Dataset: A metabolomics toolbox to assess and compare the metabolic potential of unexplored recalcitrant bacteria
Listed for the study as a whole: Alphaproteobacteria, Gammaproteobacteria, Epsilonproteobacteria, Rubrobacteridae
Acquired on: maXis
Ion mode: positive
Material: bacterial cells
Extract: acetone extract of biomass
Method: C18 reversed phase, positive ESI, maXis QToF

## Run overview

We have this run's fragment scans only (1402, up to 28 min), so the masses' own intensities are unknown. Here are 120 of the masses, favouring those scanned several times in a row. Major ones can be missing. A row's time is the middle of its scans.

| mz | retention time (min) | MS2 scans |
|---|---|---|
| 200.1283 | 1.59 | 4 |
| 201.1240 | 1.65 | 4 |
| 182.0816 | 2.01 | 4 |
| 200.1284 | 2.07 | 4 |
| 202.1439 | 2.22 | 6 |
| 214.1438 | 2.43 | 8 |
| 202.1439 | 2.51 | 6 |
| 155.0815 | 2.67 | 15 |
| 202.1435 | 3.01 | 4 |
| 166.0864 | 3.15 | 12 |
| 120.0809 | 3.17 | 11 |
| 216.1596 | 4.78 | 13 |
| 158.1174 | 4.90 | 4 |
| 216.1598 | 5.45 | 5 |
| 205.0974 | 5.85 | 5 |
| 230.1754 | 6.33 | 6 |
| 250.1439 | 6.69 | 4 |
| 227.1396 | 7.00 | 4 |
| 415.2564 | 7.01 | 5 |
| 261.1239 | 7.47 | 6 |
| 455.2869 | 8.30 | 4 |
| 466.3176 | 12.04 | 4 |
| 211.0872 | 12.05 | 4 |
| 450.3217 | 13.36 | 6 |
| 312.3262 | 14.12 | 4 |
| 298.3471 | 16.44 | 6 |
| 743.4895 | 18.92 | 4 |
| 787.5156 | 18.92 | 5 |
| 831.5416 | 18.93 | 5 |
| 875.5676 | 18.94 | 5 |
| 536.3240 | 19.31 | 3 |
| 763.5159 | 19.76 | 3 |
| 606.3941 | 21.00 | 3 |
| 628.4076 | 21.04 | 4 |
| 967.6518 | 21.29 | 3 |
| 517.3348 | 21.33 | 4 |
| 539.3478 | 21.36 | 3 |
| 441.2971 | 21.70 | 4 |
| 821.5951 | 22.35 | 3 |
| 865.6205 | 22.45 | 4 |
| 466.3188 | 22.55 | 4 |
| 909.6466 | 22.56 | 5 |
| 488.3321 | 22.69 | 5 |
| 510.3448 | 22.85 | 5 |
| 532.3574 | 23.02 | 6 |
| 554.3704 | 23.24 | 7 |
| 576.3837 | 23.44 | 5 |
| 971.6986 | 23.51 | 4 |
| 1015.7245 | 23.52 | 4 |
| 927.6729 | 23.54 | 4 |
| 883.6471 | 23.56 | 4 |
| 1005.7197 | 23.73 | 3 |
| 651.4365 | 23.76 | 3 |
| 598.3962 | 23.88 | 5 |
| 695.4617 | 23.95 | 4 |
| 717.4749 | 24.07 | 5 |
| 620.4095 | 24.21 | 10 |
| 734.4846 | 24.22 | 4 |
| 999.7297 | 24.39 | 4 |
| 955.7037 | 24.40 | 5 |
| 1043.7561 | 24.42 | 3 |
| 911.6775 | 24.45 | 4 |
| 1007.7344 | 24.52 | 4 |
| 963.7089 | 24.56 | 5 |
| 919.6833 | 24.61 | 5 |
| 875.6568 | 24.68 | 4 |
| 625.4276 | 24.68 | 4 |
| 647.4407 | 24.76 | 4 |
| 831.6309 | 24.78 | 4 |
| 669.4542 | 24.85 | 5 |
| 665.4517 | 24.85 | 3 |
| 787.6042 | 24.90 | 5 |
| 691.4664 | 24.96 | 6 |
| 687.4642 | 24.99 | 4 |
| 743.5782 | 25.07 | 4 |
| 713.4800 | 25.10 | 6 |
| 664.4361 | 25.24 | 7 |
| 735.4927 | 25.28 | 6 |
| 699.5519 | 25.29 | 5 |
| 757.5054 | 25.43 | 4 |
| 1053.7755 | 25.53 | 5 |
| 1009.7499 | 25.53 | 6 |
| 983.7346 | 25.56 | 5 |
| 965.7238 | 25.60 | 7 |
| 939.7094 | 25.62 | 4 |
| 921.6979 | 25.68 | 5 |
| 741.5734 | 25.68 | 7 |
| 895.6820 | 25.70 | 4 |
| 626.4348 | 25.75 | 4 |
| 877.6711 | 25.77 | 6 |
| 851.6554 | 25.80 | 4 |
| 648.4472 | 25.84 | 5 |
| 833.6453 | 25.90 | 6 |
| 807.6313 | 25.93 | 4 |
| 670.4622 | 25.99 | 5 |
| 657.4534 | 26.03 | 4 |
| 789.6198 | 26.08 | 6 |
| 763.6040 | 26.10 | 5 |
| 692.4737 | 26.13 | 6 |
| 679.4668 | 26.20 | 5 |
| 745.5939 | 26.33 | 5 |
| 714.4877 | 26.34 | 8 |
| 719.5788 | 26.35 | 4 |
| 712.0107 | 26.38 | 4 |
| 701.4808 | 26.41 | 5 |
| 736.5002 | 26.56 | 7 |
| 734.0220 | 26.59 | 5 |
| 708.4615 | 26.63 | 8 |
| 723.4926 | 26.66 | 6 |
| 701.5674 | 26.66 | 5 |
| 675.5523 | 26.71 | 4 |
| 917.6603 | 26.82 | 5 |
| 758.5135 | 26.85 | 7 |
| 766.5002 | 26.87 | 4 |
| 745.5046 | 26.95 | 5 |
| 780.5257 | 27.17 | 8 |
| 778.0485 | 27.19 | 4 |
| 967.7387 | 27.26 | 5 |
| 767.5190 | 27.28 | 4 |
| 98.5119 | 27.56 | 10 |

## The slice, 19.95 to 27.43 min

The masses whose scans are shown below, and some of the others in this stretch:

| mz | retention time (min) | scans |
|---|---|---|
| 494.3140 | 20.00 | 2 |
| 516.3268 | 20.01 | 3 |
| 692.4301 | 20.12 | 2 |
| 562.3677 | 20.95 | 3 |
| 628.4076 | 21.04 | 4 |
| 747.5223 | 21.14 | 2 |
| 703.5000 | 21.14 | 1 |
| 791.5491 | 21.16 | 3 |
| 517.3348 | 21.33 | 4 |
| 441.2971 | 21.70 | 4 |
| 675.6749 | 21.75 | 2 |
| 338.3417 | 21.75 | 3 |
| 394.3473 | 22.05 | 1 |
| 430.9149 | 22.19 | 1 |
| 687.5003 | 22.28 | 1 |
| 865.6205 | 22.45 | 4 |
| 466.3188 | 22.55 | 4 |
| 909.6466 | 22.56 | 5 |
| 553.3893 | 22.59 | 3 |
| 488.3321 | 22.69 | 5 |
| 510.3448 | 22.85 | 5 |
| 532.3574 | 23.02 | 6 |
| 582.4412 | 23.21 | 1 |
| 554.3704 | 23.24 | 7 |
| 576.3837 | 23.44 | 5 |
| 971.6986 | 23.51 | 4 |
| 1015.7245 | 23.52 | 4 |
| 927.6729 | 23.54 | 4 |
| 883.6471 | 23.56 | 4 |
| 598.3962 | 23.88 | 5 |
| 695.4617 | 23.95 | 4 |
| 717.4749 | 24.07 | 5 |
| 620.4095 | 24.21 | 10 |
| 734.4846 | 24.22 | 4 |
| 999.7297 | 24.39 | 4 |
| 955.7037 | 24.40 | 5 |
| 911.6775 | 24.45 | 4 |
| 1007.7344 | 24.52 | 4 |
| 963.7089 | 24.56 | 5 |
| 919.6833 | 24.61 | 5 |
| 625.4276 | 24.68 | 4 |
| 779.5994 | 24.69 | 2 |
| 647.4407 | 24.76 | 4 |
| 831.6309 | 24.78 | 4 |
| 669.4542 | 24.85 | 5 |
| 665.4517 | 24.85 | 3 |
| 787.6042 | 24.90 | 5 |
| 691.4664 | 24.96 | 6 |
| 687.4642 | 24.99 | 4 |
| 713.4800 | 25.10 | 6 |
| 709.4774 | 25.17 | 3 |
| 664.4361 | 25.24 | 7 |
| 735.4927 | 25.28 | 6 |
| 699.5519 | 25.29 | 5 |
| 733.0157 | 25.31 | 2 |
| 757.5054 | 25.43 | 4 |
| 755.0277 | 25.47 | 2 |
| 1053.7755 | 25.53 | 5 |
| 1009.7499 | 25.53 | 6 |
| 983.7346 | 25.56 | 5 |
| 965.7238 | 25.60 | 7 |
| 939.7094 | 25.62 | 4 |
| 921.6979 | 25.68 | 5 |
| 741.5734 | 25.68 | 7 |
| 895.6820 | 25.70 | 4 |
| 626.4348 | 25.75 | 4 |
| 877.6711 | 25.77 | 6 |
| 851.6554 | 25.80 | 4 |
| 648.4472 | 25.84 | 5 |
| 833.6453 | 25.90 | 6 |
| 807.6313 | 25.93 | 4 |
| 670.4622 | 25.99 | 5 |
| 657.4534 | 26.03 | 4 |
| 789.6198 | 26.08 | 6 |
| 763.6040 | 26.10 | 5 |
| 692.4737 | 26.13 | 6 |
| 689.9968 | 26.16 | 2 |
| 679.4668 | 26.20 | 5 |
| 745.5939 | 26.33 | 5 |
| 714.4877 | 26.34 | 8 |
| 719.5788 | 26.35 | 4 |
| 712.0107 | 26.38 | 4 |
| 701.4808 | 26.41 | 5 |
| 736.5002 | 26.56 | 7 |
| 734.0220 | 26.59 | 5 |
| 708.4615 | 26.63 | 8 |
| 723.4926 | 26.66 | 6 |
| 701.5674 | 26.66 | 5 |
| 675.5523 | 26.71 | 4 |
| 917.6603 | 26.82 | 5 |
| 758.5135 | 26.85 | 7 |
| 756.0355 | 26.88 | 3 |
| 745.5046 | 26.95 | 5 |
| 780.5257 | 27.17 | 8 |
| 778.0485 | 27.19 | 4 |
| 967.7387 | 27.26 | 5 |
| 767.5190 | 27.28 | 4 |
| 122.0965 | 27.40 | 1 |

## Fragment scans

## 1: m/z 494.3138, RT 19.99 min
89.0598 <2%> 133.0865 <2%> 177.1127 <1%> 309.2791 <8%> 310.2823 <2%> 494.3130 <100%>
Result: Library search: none. Formula: undetermined. Fragments with one fitting formula: 133.0865 C6H13O3+, 89.0598 C4H9O2+.

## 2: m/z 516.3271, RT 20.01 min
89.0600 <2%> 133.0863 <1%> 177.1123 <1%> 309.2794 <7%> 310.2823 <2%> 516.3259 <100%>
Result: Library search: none. Formula: undetermined. Fragments with one fitting formula: 133.0863 C6H13O3+, 89.0600 C4H9O2+.

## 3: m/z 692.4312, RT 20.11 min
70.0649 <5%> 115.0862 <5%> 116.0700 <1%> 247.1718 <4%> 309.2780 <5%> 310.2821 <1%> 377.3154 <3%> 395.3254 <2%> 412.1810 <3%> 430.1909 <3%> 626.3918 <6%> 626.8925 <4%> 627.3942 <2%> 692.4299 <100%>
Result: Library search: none. Formula: undetermined. Fragments with one fitting formula: 116.0700 C5H10NO2+, 115.0862 C5H11N2O+, 70.0649 C4H8N+.

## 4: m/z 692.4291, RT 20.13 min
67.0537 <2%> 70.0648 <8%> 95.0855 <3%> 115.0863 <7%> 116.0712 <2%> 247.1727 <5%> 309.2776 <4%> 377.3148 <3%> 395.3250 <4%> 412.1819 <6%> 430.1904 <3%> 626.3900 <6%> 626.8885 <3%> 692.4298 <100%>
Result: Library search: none. Formula: undetermined. Fragments with one fitting formula: 116.0712 C5H10NO2+, 115.0863 C5H11N2O+, 95.0855 C7H11+, 70.0648 C4H8N+, 67.0537 C5H7+.

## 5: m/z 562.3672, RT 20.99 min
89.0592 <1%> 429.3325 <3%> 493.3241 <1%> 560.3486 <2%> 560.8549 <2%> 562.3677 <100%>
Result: Tentative composition C27H58NNaO5PS+.

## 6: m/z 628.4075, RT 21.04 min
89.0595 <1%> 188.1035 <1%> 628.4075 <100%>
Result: [M+NH4]+ of C30H58O10S; a weak lead is CCCCCCCCC=CCCCCCCCCOCCOCCOCCOCCOCCOC(=O)CS(=O)(=O)O or something close to it. A better scan would help confirm this.
Annotated peaks: 628.4075 precursor; 89.0595 C4H9O2+

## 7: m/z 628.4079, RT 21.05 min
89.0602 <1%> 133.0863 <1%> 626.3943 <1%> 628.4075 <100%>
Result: [M+NH4]+ of C30H58O10S; a weak lead is CCCCCCCCC=CCCCCCCCCOCCOCCOCCOCCOCCOC(=O)CS(=O)(=O)O or something close to it.
Annotated peaks: 628.4075 precursor; 133.0863 C6H13O3+; 89.0602 C4H9O2+

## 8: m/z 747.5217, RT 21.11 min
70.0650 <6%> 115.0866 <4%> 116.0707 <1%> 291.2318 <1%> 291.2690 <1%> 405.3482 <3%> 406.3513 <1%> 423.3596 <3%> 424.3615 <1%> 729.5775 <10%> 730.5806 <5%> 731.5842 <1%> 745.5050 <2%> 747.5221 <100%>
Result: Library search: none. Formula: undetermined. Fragments with one fitting formula: 116.0707 C5H10NO2+, 115.0866 C5H11N2O+, 70.0650 C4H8N+.

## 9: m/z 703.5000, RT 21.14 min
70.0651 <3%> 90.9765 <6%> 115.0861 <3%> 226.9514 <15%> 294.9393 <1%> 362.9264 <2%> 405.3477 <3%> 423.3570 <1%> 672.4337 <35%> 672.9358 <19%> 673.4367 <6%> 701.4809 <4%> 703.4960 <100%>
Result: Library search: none. Formula: undetermined. Fragments with one fitting formula: 115.0861 C5H11N2O+, 70.0651 C4H8N+.

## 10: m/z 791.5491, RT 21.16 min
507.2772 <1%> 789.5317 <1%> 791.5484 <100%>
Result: Ion formula C40H80NaO13+; adduct and structure open. This ion alone may not settle the call.

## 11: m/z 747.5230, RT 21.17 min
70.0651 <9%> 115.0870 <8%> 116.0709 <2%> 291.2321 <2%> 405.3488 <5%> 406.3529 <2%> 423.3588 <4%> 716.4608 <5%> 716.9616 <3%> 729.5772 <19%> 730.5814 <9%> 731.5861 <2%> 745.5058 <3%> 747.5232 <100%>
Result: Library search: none. Formula: undetermined. Fragments with one fitting formula: 116.0709 C5H10NO2+, 115.0870 C5H11N2O+, 70.0651 C4H8N+.

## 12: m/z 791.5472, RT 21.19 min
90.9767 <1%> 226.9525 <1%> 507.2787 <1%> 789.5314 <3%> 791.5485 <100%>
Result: Tentative composition C40H80NaO13+. This ion alone may not settle the call.

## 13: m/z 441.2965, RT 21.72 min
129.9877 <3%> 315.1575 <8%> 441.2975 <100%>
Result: [M+Na]+ of C26H42O4; a weak lead is Diisononyl phthalate, CC(C)CCCCCCOC(=O)c1ccccc1C(=O)OCCCCCCC(C)C or something close to it. Likely class: Benzene and substituted derivatives. A better scan would help confirm this.
Annotated peaks: 441.2975 precursor; 315.1575 C17H24NaO4+

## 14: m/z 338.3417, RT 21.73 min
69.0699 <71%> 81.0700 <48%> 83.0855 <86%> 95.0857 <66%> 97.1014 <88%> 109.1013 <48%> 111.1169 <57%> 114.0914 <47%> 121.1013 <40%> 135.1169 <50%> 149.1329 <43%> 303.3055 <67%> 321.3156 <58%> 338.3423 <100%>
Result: FA 22:1 amide, C22H43NO, [M+H]+ (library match). Class: fatty acid amide.
Annotated peaks: 338.3423 precursor; 321.3156 C22H41O+ (loss of NH3); 303.3055 C22H39+ (loss of H2O + NH3); 149.1329 C11H17+; 135.1169 C10H15+; 121.1013 C9H13+; 114.0914 C6H12NO+; 111.1169 C8H15+; 109.1013 C8H13+; 97.1014 C7H13+; 95.0857 C7H11+; 83.0855 C6H11+; 81.0700 C6H9+; 69.0699 C5H9+

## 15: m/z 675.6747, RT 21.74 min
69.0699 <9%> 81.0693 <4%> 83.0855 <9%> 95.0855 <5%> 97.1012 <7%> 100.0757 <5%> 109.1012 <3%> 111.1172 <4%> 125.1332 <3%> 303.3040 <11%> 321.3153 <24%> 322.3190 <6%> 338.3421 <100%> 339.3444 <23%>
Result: Appears at about the same time as scan 14, and together they fit one molecule, C22H43NO, as [M+H]+ there and [2M+H]+ here. So this ion is probably C44H87N2O2+.
Annotated peaks: 338.3421 C22H44NO+; 321.3153 C22H41O+; 303.3040 C22H39+; 100.0757 C5H10NO+; 97.1012 C7H13+; 95.0855 C7H11+; 83.0855 C6H11+; 81.0693 C6H9+; 69.0699 C5H9+

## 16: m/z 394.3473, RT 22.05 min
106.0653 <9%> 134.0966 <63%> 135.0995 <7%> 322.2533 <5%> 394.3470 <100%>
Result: [M+H]+ of C28H43N; best candidate, uncertain: DODPA, CC(C)(C)CC(C)(C)c1ccc(Nc2ccc(C(C)(C)CC(C)(C)C)cc2)cc1. Likely class: Benzene and substituted derivatives.
Ranked candidates for C28H43N [M+H]+: DODPA, CC(C)(C)CC(C)(C)c1ccc(Nc2ccc(C(C)(C)CC(C)(C)C)cc2)cc1: 0.53; CCCCCC(C)(C)c1ccc(Nc2ccc(C(C)(C)CCCCC)cc2)cc1: 0.11; CCCC(C)C(C)(C)c1ccc(Nc2ccc(C(C)(C)C(C)CCC)cc2)cc1: 0.07; CCC(C)(C)C(C)(C)c1ccc(Nc2ccc(C(C)(C)C(C)(C)CC)cc2)cc1: 0.03; not listed: 0.26
Annotated peaks: 394.3470 precursor; 322.2533 C23H32N+ (loss of C5H12); 134.0966 C9H12N+; 106.0653 C7H8N+

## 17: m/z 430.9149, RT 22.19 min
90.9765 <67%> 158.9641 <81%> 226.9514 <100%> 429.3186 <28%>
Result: Likely salt cluster ion.

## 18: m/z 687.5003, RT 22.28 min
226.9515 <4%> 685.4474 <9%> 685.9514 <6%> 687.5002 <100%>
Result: Likely inorganic or metal-containing ion. A better scan would help confirm this.

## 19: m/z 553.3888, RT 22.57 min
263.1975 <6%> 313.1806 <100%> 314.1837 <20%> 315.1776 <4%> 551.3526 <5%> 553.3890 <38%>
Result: C30H58NaO5S+; most likely C30H58O5S as [M+Na]+. No structure assigned.
Ranked candidates for C30H58O5S [M+Na]+: Didodecyl 3,3'-sulphinylbispropionate, CCCCCCCCCCCCOC(=O)CC[S+]([O-])CCC(=O)OCCCCCCCCCCCC: 0.37; not listed: 0.63
Annotated peaks: 553.3890 precursor; 313.1806 C15H30NaO3S+; 263.1975 C15H28NaO2+

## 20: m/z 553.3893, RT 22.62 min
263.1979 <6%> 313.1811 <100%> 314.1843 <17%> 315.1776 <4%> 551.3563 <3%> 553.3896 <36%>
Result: C30H58NaO5S+; most likely C30H58O5S as [M+Na]+. No structure assigned.
Ranked candidates for C30H58O5S [M+Na]+: Didodecyl 3,3'-sulphinylbispropionate, CCCCCCCCCCCCOC(=O)CC[S+]([O-])CCC(=O)OCCCCCCCCCCCC: 0.37; not listed: 0.63
Annotated peaks: 553.3896 precursor; 313.1811 C15H30NaO3S+; 263.1979 C15H28NaO2+

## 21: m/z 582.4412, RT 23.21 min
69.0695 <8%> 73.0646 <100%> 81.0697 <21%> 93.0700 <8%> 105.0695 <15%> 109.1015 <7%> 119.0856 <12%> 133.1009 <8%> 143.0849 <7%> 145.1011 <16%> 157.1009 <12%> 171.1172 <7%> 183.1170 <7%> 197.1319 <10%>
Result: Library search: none. Formula: undetermined. Fragments with one fitting formula: 171.1172 C13H15+, 157.1009 C12H13+, 145.1011 C11H13+, 143.0849 C11H11+, 133.1009 C10H13+, 119.0856 C9H11+, 109.1015 C8H13+, 105.0695 C8H9+, 93.0700 C7H9+, 81.0697 C6H9+, 69.0695 C5H9+.

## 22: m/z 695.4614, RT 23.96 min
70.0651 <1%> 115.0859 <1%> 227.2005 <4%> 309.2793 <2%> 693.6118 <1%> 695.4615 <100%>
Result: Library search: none. Formula: undetermined. Fragments with one fitting formula: 115.0859 C5H11N2O+, 70.0651 C4H8N+.

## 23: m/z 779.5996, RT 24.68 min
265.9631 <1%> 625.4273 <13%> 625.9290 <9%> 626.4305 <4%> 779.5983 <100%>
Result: Tentative composition C44H84NaO9+. A better scan would help confirm this.

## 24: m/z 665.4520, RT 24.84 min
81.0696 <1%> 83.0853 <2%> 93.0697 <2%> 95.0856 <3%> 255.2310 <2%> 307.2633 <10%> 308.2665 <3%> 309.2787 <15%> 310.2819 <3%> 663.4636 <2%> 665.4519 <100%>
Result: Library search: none. Formula: undetermined. Fragments with one fitting formula: 95.0856 C7H11+, 93.0697 C7H9+, 83.0853 C6H11+, 81.0696 C6H9+.

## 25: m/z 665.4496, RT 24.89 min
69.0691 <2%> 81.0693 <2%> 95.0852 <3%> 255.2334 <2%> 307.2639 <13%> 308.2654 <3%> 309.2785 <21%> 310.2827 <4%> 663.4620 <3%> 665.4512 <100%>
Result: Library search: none. Formula: undetermined. Fragments with one fitting formula: 95.0852 C7H11+, 81.0693 C6H9+, 69.0691 C5H9+.

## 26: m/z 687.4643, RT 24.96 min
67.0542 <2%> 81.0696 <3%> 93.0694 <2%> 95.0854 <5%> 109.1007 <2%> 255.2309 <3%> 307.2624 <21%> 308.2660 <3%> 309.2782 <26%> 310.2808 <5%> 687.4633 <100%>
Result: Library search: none. Formula: undetermined. Fragments with one fitting formula: 109.1007 C8H13+, 95.0854 C7H11+, 93.0694 C7H9+, 81.0696 C6H9+, 67.0542 C5H7+.

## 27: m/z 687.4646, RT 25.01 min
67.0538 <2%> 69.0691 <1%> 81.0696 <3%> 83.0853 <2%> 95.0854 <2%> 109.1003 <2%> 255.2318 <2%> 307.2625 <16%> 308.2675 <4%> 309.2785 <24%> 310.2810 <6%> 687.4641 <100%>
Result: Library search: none. Formula: undetermined. Fragments with one fitting formula: 95.0854 C7H11+, 83.0853 C6H11+, 81.0696 C6H9+, 69.0691 C5H9+, 67.0538 C5H7+.

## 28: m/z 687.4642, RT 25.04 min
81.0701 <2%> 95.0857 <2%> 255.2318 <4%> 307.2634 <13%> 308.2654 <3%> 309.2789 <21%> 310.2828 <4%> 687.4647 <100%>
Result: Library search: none. Formula: undetermined. Fragments with one fitting formula: 95.0857 C7H11+, 81.0701 C6H9+.

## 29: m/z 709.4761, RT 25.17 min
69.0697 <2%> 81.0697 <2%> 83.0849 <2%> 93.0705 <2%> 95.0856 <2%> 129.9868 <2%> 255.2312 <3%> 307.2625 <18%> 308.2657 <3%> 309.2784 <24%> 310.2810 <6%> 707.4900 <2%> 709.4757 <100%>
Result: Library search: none. Formula: undetermined. Fragments with one fitting formula: 95.0856 C7H11+, 93.0705 C7H9+, 83.0849 C6H11+, 81.0697 C6H9+, 69.0697 C5H9+.

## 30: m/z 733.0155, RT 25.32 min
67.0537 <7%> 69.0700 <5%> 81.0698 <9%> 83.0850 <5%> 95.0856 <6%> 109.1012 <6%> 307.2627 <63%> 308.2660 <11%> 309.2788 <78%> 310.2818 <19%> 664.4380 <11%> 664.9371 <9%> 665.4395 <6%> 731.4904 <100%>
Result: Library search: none. Formula: undetermined. Fragments with one fitting formula: 109.1012 C8H13+, 95.0856 C7H11+, 81.0698 C6H9+, 67.0537 C5H7+.

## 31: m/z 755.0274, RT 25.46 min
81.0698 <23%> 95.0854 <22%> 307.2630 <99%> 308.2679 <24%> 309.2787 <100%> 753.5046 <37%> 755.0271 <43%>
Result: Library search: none. Formula: undetermined. Fragments with one fitting formula: 95.0854 C7H11+, 81.0698 C6H9+.

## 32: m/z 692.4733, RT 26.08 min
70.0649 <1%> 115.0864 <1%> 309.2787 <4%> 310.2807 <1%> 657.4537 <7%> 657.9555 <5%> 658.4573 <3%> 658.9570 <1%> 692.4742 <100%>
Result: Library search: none. Formula: undetermined. Fragments with one fitting formula: 115.0864 C5H11N2O+, 70.0649 C4H8N+.

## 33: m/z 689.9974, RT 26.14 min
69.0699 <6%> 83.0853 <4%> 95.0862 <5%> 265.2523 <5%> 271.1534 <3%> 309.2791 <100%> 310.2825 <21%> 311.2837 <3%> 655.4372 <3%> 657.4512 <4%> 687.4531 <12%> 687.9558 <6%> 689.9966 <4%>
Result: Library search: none. Formula: undetermined. Fragments with one fitting formula: 95.0862 C7H11+, 69.0699 C5H9+.

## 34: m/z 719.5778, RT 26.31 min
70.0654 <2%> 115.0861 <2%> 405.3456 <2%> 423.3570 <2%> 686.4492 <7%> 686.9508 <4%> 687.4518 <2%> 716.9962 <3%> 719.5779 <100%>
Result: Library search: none. Formula: undetermined. Fragments with one fitting formula: 115.0861 C5H11N2O+, 70.0654 C4H8N+.

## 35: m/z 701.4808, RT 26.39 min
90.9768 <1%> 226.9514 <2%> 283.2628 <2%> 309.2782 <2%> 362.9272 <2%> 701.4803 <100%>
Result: Tentative composition C36H70NaO11+.

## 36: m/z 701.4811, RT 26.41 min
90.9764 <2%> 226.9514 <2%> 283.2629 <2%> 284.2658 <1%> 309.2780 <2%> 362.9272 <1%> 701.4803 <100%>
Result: [M+Na]+ of C36H70O11; a weak lead is CCCCCCCCC=CCCCCCCCC(=O)OCCOCCOCCOCCOCCOCCOCCOCCOCCO or something close to it.

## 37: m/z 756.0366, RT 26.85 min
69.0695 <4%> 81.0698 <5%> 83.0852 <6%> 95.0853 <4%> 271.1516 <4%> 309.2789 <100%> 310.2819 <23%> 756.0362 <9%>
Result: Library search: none. Formula: undetermined. Fragments with one fitting formula: 83.0852 C6H11+, 81.0698 C6H9+.

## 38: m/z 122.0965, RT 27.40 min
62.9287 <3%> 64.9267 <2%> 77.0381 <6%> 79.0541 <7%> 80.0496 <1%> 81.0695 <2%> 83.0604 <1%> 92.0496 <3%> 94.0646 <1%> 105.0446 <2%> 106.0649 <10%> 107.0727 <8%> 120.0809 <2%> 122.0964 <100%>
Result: C8H12N+; most likely C8H11N as [M+H]+. No structure assigned. Likely class: Pyridines and derivatives.
Ranked candidates for C8H11N [M+H]+: 2,4,6-Trimethylpyridine, Cc1cc(C)nc(C)c1: 0.17; 2,3,6-trimethylpyridine, Cc1ccc(C)c(C)n1: 0.03; not listed: 0.80
Annotated peaks: 122.0964 precursor; 107.0727 C7H9N+•; 106.0649 C7H8N+ (loss of CH4); 94.0646 C6H8N+ (loss of C2H4); 92.0496 C6H6N+ (loss of C2H6); 81.0695 C6H9+ (loss of C2H3N); 80.0496 C5H6N+ (loss of C3H6); 79.0541 C6H7+ (loss of C2H5N); 77.0381 C6H5+ (loss of C2H7N)

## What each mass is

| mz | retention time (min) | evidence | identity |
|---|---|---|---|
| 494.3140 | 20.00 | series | probably a PEG-type polymer or detergent, in a series 44.026 Da apart in neutral mass |
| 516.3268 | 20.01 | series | probably a PEG-type polymer or detergent, in a series 44.026 Da apart in neutral mass |
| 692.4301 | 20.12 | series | probably a PEG-type polymer or detergent, in a series 44.026 Da apart in neutral mass |
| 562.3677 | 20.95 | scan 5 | tentatively C27H58NNaO5PS+, in a PEG-type series, so probably a contaminant |
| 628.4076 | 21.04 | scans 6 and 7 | tentatively CCCCCCCCC=CCCCCCCCCOCCOCCOCCOCCOCCOC(=O)CS(=O)(=O)O or an isomer, C30H58O10S [M+NH4]+, usually a lab contaminant |
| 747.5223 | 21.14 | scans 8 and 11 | unassigned |
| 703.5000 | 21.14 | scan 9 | unassigned |
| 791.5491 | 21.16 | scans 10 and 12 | probably C40H80NaO13+ |
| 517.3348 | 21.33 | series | probably a PEG-type polymer or detergent, in a series 44.026 Da apart in neutral mass |
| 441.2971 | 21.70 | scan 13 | tentatively Diisononyl phthalate or an isomer, C26H42O4 [M+Na]+, usually a lab contaminant |
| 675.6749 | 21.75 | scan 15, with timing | probably [2M+H]+ of the molecule that gives 338.3417 (putatively FA 22:1 amide), usually a lab contaminant |
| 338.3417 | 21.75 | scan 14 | putatively FA 22:1 amide, C22H43NO [M+H]+, usually a lab contaminant |
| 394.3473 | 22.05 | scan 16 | tentatively DODPA, C28H43N [M+H]+, usually a lab contaminant |
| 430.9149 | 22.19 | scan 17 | probably a salt cluster ion |
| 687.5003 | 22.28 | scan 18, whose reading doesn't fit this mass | unassigned |
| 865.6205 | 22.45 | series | probably a PEG-type polymer or detergent, in a series 44.026 Da apart in neutral mass |
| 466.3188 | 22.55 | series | probably a PEG-type polymer or detergent, in a series 44.026 Da apart in neutral mass |
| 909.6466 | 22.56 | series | probably a PEG-type polymer or detergent, in a series 44.026 Da apart in neutral mass |
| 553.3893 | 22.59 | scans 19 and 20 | probably C30H58O5S [M+Na]+ |
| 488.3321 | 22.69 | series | probably a PEG-type polymer or detergent, in a series 44.026 Da apart in neutral mass |
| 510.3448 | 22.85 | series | probably a PEG-type polymer or detergent, in a series 44.026 Da apart in neutral mass |
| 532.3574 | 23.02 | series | probably a PEG-type polymer or detergent, in a series 44.026 Da apart in neutral mass |
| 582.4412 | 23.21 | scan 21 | unassigned |
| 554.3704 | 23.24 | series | probably a PEG-type polymer or detergent, in a series 44.026 Da apart in neutral mass |
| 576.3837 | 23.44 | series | probably a PEG-type polymer or detergent, in a series 44.026 Da apart in neutral mass |
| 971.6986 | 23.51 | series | probably a PEG-type polymer or detergent, in a series 44.026 Da apart in neutral mass |
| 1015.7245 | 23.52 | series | probably a PEG-type polymer or detergent, in a series 44.026 Da apart in neutral mass |
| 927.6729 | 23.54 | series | probably a PEG-type polymer or detergent, in a series 44.026 Da apart in neutral mass |
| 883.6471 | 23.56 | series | probably a PEG-type polymer or detergent, in a series 44.026 Da apart in neutral mass |
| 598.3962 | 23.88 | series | probably a PEG-type polymer or detergent, in a series 44.026 Da apart in neutral mass |
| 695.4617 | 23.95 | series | probably a PEG-type polymer or detergent, in a series 44.026 Da apart in neutral mass |
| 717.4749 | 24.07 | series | probably a PEG-type polymer or detergent, in a series 44.026 Da apart in neutral mass |
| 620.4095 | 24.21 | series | probably a PEG-type polymer or detergent, in a series 44.026 Da apart in neutral mass |
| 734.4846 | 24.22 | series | probably a PEG-type polymer or detergent, in a series 44.026 Da apart in neutral mass |
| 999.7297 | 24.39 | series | probably a PEG-type polymer or detergent, in a series 44.026 Da apart in neutral mass |
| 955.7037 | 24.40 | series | probably a PEG-type polymer or detergent, in a series 44.026 Da apart in neutral mass |
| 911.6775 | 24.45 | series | probably a PEG-type polymer or detergent, in a series 44.026 Da apart in neutral mass |
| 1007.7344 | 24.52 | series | probably a PEG-type polymer or detergent, in a series 44.026 Da apart in neutral mass |
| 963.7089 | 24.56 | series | probably a PEG-type polymer or detergent, in a series 44.026 Da apart in neutral mass |
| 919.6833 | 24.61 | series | probably a PEG-type polymer or detergent, in a series 44.026 Da apart in neutral mass |
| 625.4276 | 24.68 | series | probably a PEG-type polymer or detergent, in a series 44.026 Da apart in neutral mass |
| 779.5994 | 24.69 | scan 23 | tentatively C44H84NaO9+, in a PEG-type series, so probably a contaminant |
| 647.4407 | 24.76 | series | probably a PEG-type polymer or detergent, in a series 44.026 Da apart in neutral mass |
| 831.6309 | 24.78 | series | probably a PEG-type polymer or detergent, in a series 44.026 Da apart in neutral mass |
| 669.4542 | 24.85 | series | probably a PEG-type polymer or detergent, in a series 44.026 Da apart in neutral mass |
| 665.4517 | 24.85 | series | probably a PEG-type polymer or detergent, in a series 44.026 Da apart in neutral mass |
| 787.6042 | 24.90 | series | probably a PEG-type polymer or detergent, in a series 44.026 Da apart in neutral mass |
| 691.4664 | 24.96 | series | probably a PEG-type polymer or detergent, in a series 44.026 Da apart in neutral mass |
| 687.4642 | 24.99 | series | probably a PEG-type polymer or detergent, in a series 44.026 Da apart in neutral mass |
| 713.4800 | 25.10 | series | probably a PEG-type polymer or detergent, in a series 44.026 Da apart in neutral mass |
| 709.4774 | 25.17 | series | probably a PEG-type polymer or detergent, in a series 44.026 Da apart in neutral mass |
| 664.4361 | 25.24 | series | probably a PEG-type polymer or detergent, in a series 44.026 Da apart in neutral mass |
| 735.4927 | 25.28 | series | probably a PEG-type polymer or detergent, in a series 44.026 Da apart in neutral mass |
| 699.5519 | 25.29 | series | probably a PEG-type polymer or detergent, in a series 44.026 Da apart in neutral mass |
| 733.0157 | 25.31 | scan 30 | unassigned |
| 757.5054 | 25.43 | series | probably a PEG-type polymer or detergent, in a series 44.026 Da apart in neutral mass |
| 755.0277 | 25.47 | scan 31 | unassigned |
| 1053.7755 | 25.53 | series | probably a PEG-type polymer or detergent, in a series 44.026 Da apart in neutral mass |
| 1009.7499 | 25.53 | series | probably a PEG-type polymer or detergent, in a series 44.026 Da apart in neutral mass |
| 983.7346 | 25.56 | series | probably a PEG-type polymer or detergent, in a series 44.026 Da apart in neutral mass |
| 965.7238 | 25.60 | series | probably a PEG-type polymer or detergent, in a series 44.026 Da apart in neutral mass |
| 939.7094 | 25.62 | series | probably a PEG-type polymer or detergent, in a series 44.026 Da apart in neutral mass |
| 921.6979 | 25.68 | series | probably a PEG-type polymer or detergent, in a series 44.026 Da apart in neutral mass |
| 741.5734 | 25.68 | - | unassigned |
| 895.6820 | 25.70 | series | probably a PEG-type polymer or detergent, in a series 44.026 Da apart in neutral mass |
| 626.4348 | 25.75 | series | probably a PEG-type polymer or detergent, in a series 44.026 Da apart in neutral mass |
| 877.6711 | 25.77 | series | probably a PEG-type polymer or detergent, in a series 44.026 Da apart in neutral mass |
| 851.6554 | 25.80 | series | probably a PEG-type polymer or detergent, in a series 44.026 Da apart in neutral mass |
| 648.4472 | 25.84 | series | probably a PEG-type polymer or detergent, in a series 44.026 Da apart in neutral mass |
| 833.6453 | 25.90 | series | probably a PEG-type polymer or detergent, in a series 44.026 Da apart in neutral mass |
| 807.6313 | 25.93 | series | probably a PEG-type polymer or detergent, in a series 44.026 Da apart in neutral mass |
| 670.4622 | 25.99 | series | probably a PEG-type polymer or detergent, in a series 44.026 Da apart in neutral mass |
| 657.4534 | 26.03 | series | probably a PEG-type polymer or detergent, in a series 44.026 Da apart in neutral mass |
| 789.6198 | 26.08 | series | probably a PEG-type polymer or detergent, in a series 44.026 Da apart in neutral mass |
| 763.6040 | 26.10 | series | probably a PEG-type polymer or detergent, in a series 44.026 Da apart in neutral mass |
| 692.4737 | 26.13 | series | probably a PEG-type polymer or detergent, in a series 44.026 Da apart in neutral mass |
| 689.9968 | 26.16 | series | probably a PEG-type polymer or detergent, in a series 44.026 Da apart in neutral mass |
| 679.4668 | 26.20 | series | probably a PEG-type polymer or detergent, in a series 44.026 Da apart in neutral mass |
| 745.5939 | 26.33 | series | probably a PEG-type polymer or detergent, in a series 44.026 Da apart in neutral mass |
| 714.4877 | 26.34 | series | probably a PEG-type polymer or detergent, in a series 44.026 Da apart in neutral mass |
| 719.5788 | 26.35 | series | probably a PEG-type polymer or detergent, in a series 44.026 Da apart in neutral mass |
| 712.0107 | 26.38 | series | probably a PEG-type polymer or detergent, in a series 44.026 Da apart in neutral mass |
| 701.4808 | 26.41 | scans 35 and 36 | tentatively CCCCCCCCC=CCCCCCCCC(=O)OCCOCCOCCOCCOCCOCCOCCOCCOCCO or an isomer, C36H70O11 [M+Na]+, usually a lab contaminant |
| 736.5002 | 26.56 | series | probably a PEG-type polymer or detergent, in a series 44.026 Da apart in neutral mass |
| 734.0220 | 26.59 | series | probably a PEG-type polymer or detergent, in a series 44.026 Da apart in neutral mass |
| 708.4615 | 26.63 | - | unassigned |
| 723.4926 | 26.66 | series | probably a PEG-type polymer or detergent, in a series 44.026 Da apart in neutral mass |
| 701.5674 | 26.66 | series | probably a PEG-type polymer or detergent, in a series 44.026 Da apart in neutral mass |
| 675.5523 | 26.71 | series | probably a PEG-type polymer or detergent, in a series 44.026 Da apart in neutral mass |
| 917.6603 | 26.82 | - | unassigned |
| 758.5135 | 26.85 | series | probably a PEG-type polymer or detergent, in a series 44.026 Da apart in neutral mass |
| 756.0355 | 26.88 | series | probably a PEG-type polymer or detergent, in a series 44.026 Da apart in neutral mass |
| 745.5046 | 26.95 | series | probably a PEG-type polymer or detergent, in a series 44.026 Da apart in neutral mass |
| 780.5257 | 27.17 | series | probably a PEG-type polymer or detergent, in a series 44.026 Da apart in neutral mass |
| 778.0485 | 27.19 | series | probably a PEG-type polymer or detergent, in a series 44.026 Da apart in neutral mass |
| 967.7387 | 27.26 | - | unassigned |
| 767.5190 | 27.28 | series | probably a PEG-type polymer or detergent, in a series 44.026 Da apart in neutral mass |
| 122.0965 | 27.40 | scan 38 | probably C8H11N [M+H]+ |

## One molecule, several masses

- At 21.75 min, 2 masses probably come from one molecule, putatively FA 22:1 amide (C22H43NO), usually a lab contaminant: 338.3417 [M+H]+ and 675.6749 [2M+H]+.